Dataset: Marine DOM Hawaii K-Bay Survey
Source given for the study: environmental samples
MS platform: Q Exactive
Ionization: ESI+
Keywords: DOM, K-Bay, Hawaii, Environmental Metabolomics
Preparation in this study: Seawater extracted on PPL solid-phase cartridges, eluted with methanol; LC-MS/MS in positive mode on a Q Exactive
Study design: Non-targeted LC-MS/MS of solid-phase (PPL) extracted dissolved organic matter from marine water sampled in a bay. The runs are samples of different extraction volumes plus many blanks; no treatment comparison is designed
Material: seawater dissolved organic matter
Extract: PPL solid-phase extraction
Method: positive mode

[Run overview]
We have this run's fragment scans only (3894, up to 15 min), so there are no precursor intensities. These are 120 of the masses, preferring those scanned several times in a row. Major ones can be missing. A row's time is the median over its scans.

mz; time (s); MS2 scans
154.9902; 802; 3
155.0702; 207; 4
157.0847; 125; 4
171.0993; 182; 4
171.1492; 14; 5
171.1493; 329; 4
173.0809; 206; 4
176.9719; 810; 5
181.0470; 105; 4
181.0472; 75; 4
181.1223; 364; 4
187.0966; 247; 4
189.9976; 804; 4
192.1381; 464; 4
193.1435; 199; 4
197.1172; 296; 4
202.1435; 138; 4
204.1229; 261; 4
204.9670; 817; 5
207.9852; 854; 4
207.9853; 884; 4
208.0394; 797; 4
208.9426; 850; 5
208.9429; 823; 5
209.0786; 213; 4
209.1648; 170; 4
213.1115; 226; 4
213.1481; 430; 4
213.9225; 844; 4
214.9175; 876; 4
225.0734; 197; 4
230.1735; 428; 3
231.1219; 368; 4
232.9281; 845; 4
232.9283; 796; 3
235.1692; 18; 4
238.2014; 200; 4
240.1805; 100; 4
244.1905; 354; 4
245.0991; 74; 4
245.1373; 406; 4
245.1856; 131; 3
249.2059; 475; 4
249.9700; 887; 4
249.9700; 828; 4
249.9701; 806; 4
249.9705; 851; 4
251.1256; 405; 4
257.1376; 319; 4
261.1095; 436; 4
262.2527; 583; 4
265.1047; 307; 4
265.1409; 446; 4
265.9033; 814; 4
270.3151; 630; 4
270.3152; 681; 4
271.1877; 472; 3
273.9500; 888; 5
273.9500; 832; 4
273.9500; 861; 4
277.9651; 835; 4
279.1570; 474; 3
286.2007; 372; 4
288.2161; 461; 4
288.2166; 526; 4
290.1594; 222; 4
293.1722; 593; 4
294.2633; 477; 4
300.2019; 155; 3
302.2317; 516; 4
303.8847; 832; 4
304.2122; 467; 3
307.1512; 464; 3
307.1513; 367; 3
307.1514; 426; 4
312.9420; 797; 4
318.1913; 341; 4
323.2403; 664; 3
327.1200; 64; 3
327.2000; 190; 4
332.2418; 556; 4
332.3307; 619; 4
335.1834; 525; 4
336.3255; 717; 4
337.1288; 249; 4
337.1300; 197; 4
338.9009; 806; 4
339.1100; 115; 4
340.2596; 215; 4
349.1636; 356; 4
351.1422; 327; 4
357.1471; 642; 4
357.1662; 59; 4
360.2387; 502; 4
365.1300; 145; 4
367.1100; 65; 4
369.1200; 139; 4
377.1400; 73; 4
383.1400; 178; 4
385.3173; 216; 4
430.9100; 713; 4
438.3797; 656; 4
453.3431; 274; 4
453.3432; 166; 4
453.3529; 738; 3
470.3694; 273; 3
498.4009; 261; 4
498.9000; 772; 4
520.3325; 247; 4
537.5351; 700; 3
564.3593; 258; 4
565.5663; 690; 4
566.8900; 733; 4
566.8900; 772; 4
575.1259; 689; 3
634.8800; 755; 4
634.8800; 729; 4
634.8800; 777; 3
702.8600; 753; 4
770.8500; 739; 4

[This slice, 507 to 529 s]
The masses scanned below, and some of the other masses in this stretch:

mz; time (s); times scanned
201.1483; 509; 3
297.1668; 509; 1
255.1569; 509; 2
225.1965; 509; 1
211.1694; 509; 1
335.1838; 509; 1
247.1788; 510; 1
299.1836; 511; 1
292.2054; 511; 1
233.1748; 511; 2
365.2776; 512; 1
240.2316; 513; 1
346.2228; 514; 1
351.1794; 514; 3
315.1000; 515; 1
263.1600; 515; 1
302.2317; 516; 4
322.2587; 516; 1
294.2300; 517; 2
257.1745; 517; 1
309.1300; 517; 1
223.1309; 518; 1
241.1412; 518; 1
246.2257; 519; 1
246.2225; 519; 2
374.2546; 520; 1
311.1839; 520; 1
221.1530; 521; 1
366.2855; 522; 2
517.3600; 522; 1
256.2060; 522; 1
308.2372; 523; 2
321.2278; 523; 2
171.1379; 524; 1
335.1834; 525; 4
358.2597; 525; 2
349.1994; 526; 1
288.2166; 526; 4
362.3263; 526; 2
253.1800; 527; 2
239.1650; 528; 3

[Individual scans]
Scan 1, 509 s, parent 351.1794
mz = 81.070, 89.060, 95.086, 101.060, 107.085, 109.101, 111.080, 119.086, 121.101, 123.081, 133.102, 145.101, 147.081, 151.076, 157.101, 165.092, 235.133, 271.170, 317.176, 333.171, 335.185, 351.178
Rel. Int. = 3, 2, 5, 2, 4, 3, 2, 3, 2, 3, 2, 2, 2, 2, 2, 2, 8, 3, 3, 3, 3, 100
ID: Fragments: 235.133 C14H19O3+, 107.085 C8H11+, 95.086 C7H11+. Tentative composition C19H27O6+.

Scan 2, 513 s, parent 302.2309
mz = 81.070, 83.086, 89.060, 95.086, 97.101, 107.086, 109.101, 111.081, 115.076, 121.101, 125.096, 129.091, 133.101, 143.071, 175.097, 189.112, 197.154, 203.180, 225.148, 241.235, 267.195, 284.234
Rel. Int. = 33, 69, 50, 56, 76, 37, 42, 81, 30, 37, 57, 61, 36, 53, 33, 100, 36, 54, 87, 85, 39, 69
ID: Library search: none. No formula scored well. Precursor loses H2O + NH3 to 267.195. Fragments with one fitting formula: 109.101 C8H13+, 97.101 C7H13+, 95.086 C7H11+, 89.060 C4H9O2+, 83.086 C6H11+.

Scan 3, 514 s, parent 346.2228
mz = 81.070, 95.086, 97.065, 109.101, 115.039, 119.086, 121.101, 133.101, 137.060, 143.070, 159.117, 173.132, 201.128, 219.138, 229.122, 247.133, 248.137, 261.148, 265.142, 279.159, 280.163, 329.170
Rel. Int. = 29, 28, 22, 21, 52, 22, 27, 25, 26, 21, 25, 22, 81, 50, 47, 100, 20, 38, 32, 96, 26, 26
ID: C17H32NO6+; most likely C17H28O6 as [M+NH4]+. No structure assigned.

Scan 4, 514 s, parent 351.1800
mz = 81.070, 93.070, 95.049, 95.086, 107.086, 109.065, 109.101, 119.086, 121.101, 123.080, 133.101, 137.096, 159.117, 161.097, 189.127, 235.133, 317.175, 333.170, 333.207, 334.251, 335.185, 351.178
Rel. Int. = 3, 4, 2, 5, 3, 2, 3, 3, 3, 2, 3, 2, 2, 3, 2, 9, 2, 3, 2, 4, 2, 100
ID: Tentative composition C19H27O6+. A better scan would help confirm this.

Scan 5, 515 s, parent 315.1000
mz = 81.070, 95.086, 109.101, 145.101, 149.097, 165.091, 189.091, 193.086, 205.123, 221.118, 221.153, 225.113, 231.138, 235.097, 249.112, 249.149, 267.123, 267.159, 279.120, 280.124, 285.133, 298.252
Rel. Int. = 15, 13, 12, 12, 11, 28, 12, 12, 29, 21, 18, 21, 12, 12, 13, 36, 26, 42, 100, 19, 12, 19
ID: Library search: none. No formula scored well. Fragments with one fitting formula: 149.097 C10H13O+, 145.101 C11H13+, 109.101 C8H13+, 95.086 C7H11+, 81.070 C6H9+.

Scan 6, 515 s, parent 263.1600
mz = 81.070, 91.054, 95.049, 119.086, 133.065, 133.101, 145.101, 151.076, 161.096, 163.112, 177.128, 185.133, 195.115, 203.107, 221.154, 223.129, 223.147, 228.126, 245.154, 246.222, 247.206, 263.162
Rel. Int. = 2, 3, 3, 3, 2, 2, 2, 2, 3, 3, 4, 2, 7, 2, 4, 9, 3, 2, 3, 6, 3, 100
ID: Tentative composition C14H24NaO3+. The call may need more than this one scan.

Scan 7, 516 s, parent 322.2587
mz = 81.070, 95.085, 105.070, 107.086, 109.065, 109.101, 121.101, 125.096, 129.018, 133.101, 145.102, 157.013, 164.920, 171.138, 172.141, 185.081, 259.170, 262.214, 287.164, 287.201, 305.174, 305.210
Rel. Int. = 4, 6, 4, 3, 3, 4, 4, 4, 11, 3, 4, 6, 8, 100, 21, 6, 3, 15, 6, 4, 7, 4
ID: Fragments: 171.138 C10H19O2+, 121.101 C9H13+, 109.101 C8H13+, 95.085 C7H11+, 81.070 C6H9+. Tentative composition C16H36NO5+.

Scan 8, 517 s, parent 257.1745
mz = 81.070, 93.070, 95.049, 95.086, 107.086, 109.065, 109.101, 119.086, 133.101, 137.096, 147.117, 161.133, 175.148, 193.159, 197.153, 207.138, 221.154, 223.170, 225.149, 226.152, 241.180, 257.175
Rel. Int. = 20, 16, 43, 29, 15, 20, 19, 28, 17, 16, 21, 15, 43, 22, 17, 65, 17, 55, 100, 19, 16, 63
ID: Assigned product ions: 225.149 C13H21O3+, 207.138 C13H19O2+, 175.148 C13H19+, 95.049 C6H7O+. Ion formula C14H25O4+; adduct and structure open.

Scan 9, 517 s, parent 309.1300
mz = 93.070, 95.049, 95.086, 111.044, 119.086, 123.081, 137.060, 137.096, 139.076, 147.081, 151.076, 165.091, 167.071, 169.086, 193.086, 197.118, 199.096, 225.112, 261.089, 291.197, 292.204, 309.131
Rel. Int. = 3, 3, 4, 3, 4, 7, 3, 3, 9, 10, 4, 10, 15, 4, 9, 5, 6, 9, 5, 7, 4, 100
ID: Tentative composition C14H22NaO6+. A better scan would help confirm this.

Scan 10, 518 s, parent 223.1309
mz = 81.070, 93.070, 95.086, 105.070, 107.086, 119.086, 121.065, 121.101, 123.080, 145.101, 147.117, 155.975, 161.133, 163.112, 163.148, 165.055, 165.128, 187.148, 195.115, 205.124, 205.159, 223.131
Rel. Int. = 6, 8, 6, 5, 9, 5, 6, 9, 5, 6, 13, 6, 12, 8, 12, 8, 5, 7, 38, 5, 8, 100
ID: Ion formula C11H20NaO3+; adduct and structure open. This ion alone may not settle the call.

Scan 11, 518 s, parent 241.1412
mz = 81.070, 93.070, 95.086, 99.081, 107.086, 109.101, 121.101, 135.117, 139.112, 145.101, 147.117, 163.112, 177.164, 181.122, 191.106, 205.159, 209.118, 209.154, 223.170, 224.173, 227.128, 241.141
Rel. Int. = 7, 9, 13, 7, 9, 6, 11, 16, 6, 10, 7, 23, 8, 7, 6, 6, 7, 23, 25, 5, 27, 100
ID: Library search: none. No formula scored well. Fragments with one fitting formula: 99.081 C6H11O+.

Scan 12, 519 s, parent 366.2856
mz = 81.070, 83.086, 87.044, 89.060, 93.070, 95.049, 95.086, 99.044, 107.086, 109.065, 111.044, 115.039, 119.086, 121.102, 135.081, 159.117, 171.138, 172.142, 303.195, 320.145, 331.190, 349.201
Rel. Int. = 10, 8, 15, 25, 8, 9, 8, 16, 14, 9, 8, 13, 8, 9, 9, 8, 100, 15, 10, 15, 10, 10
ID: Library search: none. Formula candidates: C18H40NO6+, score 0.40. Fragments with one fitting formula: 115.039 C5H7O3+, 107.086 C8H11+, 89.060 C4H9O2+, 87.044 C4H7O2+, 81.070 C6H9+.

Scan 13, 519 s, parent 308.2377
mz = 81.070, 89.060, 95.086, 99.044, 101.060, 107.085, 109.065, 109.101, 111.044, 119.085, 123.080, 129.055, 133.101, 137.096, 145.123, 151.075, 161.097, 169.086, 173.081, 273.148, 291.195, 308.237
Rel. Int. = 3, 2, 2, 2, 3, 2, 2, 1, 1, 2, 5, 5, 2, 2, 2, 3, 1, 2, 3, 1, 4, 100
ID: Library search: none. No formula scored well. Fragments with one fitting formula: 119.085 C9H11+, 107.085 C8H11+, 95.086 C7H11+, 89.060 C4H9O2+, 81.070 C6H9+.

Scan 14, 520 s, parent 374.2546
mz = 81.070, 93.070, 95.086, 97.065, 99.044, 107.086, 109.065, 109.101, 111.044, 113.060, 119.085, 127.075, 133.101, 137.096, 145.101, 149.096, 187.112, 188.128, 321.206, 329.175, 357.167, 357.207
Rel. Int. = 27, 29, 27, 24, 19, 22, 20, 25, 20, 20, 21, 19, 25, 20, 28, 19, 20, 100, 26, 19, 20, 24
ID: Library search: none. Formula candidates: C19H36NO6+, score 0.55. If C19H36NO6+: assigned ions: 188.128 C9H18NO3+, 145.101 C11H13+, 95.086 C7H11+, 93.070 C7H9+.

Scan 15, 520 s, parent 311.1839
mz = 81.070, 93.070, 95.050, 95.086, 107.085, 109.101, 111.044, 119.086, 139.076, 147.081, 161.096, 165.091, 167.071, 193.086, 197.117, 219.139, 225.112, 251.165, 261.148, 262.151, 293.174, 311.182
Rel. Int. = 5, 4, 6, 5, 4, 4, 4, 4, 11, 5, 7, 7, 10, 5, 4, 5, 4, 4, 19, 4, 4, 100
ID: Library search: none. Formula candidates: C17H27O5+, score 0.83. If C17H27O5+: assigned ions: 261.148 C16H21O3+, 167.071 C9H11O3+, 161.096 C11H13O+, 139.076 C8H11O2+. Precursor loses H2O to 293.174.

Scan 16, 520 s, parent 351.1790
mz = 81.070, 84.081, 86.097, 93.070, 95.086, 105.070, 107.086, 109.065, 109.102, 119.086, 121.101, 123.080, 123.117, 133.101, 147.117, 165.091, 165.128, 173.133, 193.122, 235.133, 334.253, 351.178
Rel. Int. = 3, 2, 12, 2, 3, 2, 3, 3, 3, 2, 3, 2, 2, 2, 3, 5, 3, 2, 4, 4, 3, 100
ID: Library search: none. No formula scored well. Fragments with one fitting formula: 165.128 C11H17O+, 147.117 C11H15+, 121.101 C9H13+, 109.102 C8H13+, 86.097 C5H12N+.

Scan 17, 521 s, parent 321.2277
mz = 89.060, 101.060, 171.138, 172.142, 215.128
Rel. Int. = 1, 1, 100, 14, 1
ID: Likely 2-[2-[2-(2-hydroxyethoxy)ethoxy]ethoxy]ethyl octanoate, CCCCCCCC(=O)OCCOCCOCCOCCO (C16H32O6, [M+H]+).
Chance of each structure for C16H32O6 [M+H]+: 81% 2-[2-[2-(2-hydroxyethoxy)ethoxy]ethoxy]ethyl octanoate, CCCCCCCC(=O)OCCOCCOCCOCCO | 19% other

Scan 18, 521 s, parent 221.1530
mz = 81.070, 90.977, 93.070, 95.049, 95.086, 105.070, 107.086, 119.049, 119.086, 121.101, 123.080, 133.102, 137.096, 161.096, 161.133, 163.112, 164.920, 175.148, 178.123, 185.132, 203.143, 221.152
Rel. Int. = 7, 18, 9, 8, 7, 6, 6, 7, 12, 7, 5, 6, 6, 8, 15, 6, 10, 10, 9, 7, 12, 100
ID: Ion formula C14H21O2+; adduct and structure open. A better scan would help confirm this.

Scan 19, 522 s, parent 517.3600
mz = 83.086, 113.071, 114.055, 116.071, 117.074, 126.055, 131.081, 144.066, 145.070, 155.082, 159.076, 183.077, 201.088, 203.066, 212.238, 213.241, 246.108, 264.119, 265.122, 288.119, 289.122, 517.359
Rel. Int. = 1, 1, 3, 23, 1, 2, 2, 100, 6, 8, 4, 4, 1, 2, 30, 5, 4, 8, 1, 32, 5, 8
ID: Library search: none. No formula scored well. Fragments with one fitting formula: 144.066 C6H10NO3+, 116.071 C5H10NO2+.

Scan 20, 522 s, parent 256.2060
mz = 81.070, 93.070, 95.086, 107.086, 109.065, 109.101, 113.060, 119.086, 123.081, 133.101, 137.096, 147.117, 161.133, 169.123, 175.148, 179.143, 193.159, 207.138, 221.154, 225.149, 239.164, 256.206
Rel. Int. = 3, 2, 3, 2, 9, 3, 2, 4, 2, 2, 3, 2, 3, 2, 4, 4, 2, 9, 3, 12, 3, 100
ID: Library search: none. No formula scored well. Fragments with one fitting formula: 161.133 C12H17+, 119.086 C9H11+, 109.101 C8H13+, 95.086 C7H11+, 81.070 C6H9+.

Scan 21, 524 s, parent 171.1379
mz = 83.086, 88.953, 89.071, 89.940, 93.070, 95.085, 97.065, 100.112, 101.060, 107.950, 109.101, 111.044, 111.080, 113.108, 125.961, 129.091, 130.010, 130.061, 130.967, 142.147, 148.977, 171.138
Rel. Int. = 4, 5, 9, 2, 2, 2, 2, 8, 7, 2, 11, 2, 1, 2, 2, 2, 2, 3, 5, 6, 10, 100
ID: Peaks explained: 109.101 C8H13+, 101.060 C5H9O2+. C10H19O2+; most likely C10H18O2 as [M+H]+. No structure assigned.

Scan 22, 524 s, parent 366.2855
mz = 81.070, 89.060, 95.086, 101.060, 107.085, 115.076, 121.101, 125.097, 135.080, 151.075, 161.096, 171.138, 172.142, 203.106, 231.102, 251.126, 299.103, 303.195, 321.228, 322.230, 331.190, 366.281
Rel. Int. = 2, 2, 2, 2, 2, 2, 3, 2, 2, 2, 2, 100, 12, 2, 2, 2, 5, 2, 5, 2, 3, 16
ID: C18H40NO6+; most likely C18H36O6 as [M+NH4]+. No structure assigned. Likely class: Fatty Acyls.
Chance of each structure for C18H36O6 [M+NH4]+: 50% 2-[2-[2-(2-ethoxyethoxy)ethoxy]ethoxy]ethyl octanoate, CCCCCCCC(=O)OCCOCCOCCOCCOCC | 14% CCCCC(CC)C(=O)OCCOCCOCCOCCOCC | 36% other

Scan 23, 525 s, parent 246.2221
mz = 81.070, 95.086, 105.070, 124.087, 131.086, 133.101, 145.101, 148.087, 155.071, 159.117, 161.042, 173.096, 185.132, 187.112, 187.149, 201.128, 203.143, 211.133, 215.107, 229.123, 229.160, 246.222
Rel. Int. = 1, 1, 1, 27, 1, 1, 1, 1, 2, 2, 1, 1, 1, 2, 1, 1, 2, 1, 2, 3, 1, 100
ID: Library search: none. No formula scored well. Fragments with one fitting formula: 159.117 C12H15+.

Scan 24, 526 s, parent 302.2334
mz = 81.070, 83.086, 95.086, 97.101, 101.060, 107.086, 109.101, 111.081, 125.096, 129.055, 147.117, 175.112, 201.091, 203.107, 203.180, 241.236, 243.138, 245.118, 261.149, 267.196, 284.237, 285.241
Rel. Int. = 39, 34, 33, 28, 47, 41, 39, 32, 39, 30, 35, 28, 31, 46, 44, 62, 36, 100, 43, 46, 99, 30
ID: C16H32NO4+; most likely C16H28O4 as [M+NH4]+. No structure assigned. This ion alone may not settle the call.

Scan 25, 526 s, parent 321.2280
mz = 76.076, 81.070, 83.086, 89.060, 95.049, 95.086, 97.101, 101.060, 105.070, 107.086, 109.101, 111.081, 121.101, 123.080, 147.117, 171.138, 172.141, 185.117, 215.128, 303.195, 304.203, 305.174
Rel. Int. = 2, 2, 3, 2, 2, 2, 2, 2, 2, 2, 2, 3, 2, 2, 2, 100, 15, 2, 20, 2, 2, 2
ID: C16H33O6+; most likely C16H32O6 as [M+H]+. No structure assigned.
Chance of each structure for C16H32O6 [M+H]+: 36% 2-[2-[2-(2-hydroxyethoxy)ethoxy]ethoxy]ethyl octanoate, CCCCCCCC(=O)OCCOCCOCCOCCO | 64% other

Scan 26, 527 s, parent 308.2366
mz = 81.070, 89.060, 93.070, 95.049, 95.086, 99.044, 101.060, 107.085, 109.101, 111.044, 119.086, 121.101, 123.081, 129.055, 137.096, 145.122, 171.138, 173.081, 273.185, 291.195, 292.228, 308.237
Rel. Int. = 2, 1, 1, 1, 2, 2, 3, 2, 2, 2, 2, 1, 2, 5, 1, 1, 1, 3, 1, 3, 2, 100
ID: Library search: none. No formula scored well. Fragments with one fitting formula: 119.086 C9H11+, 109.101 C8H13+, 107.085 C8H11+, 95.086 C7H11+, 81.070 C6H9+.

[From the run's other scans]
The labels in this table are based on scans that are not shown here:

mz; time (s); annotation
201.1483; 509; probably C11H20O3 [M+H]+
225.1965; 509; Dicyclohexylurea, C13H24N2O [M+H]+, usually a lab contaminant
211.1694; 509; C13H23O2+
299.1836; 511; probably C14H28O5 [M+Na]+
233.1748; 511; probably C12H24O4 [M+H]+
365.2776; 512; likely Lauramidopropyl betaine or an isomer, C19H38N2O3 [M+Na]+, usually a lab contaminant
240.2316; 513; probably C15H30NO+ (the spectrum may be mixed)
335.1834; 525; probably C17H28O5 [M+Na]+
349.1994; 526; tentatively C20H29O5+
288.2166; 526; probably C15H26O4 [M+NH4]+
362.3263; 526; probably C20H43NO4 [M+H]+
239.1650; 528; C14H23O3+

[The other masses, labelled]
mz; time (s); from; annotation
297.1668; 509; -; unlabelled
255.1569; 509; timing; probably [M+Na]+ of the molecule that gives 233.1748 (C12H24O4)
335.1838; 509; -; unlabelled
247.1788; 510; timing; probably [M+Na]+ of the molecule that gives 225.1965 (Dicyclohexylurea), usually a lab contaminant
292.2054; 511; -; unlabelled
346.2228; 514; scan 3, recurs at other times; probably C17H28O6 [M+NH4]+ (perhaps background, or a peak's tail)
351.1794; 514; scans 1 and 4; tentatively C19H27O6+
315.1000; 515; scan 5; unlabelled
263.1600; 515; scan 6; tentatively C14H24NaO3+
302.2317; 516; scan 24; probably C16H28O4 [M+NH4]+
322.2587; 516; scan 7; tentatively C16H36NO5+
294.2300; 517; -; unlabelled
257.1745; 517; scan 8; C14H25O4+
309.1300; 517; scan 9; tentatively C14H22NaO6+
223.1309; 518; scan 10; probably C11H20NaO3+
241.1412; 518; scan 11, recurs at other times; unlabelled (perhaps background, or a peak's tail)
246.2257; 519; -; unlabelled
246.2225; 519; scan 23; unlabelled
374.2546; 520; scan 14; unlabelled
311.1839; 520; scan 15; unlabelled
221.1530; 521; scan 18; probably C14H21O2+
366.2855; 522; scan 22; probably C18H36O6 [M+NH4]+
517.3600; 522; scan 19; unlabelled
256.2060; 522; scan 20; unlabelled
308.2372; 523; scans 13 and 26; unlabelled
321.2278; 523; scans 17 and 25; likely 2-[2-[2-(2-hydroxyethoxy)ethoxy]ethoxy]ethyl octanoate, C16H32O6 [M+H]+, usually a lab contaminant
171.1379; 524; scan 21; probably C10H18O2 [M+H]+
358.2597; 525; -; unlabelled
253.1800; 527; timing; probably [M+H-H2O]+ of the molecule that gives 288.2166 (C15H26O4)

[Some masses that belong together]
- At 509 s, 2 masses probably come from one molecule, Dicyclohexylurea (C13H24N2O), usually a lab contaminant: 225.1965 [M+H]+ and 247.1788 [M+Na]+.
- At 511 s, 2 masses probably come from one molecule, C12H24O4: 233.1748 [M+H]+ and 255.1569 [M+Na]+.
- At 526 s, 2 masses probably come from one molecule, C15H26O4: 288.2166 [M+NH4]+ and 253.1800 [M+H-H2O]+.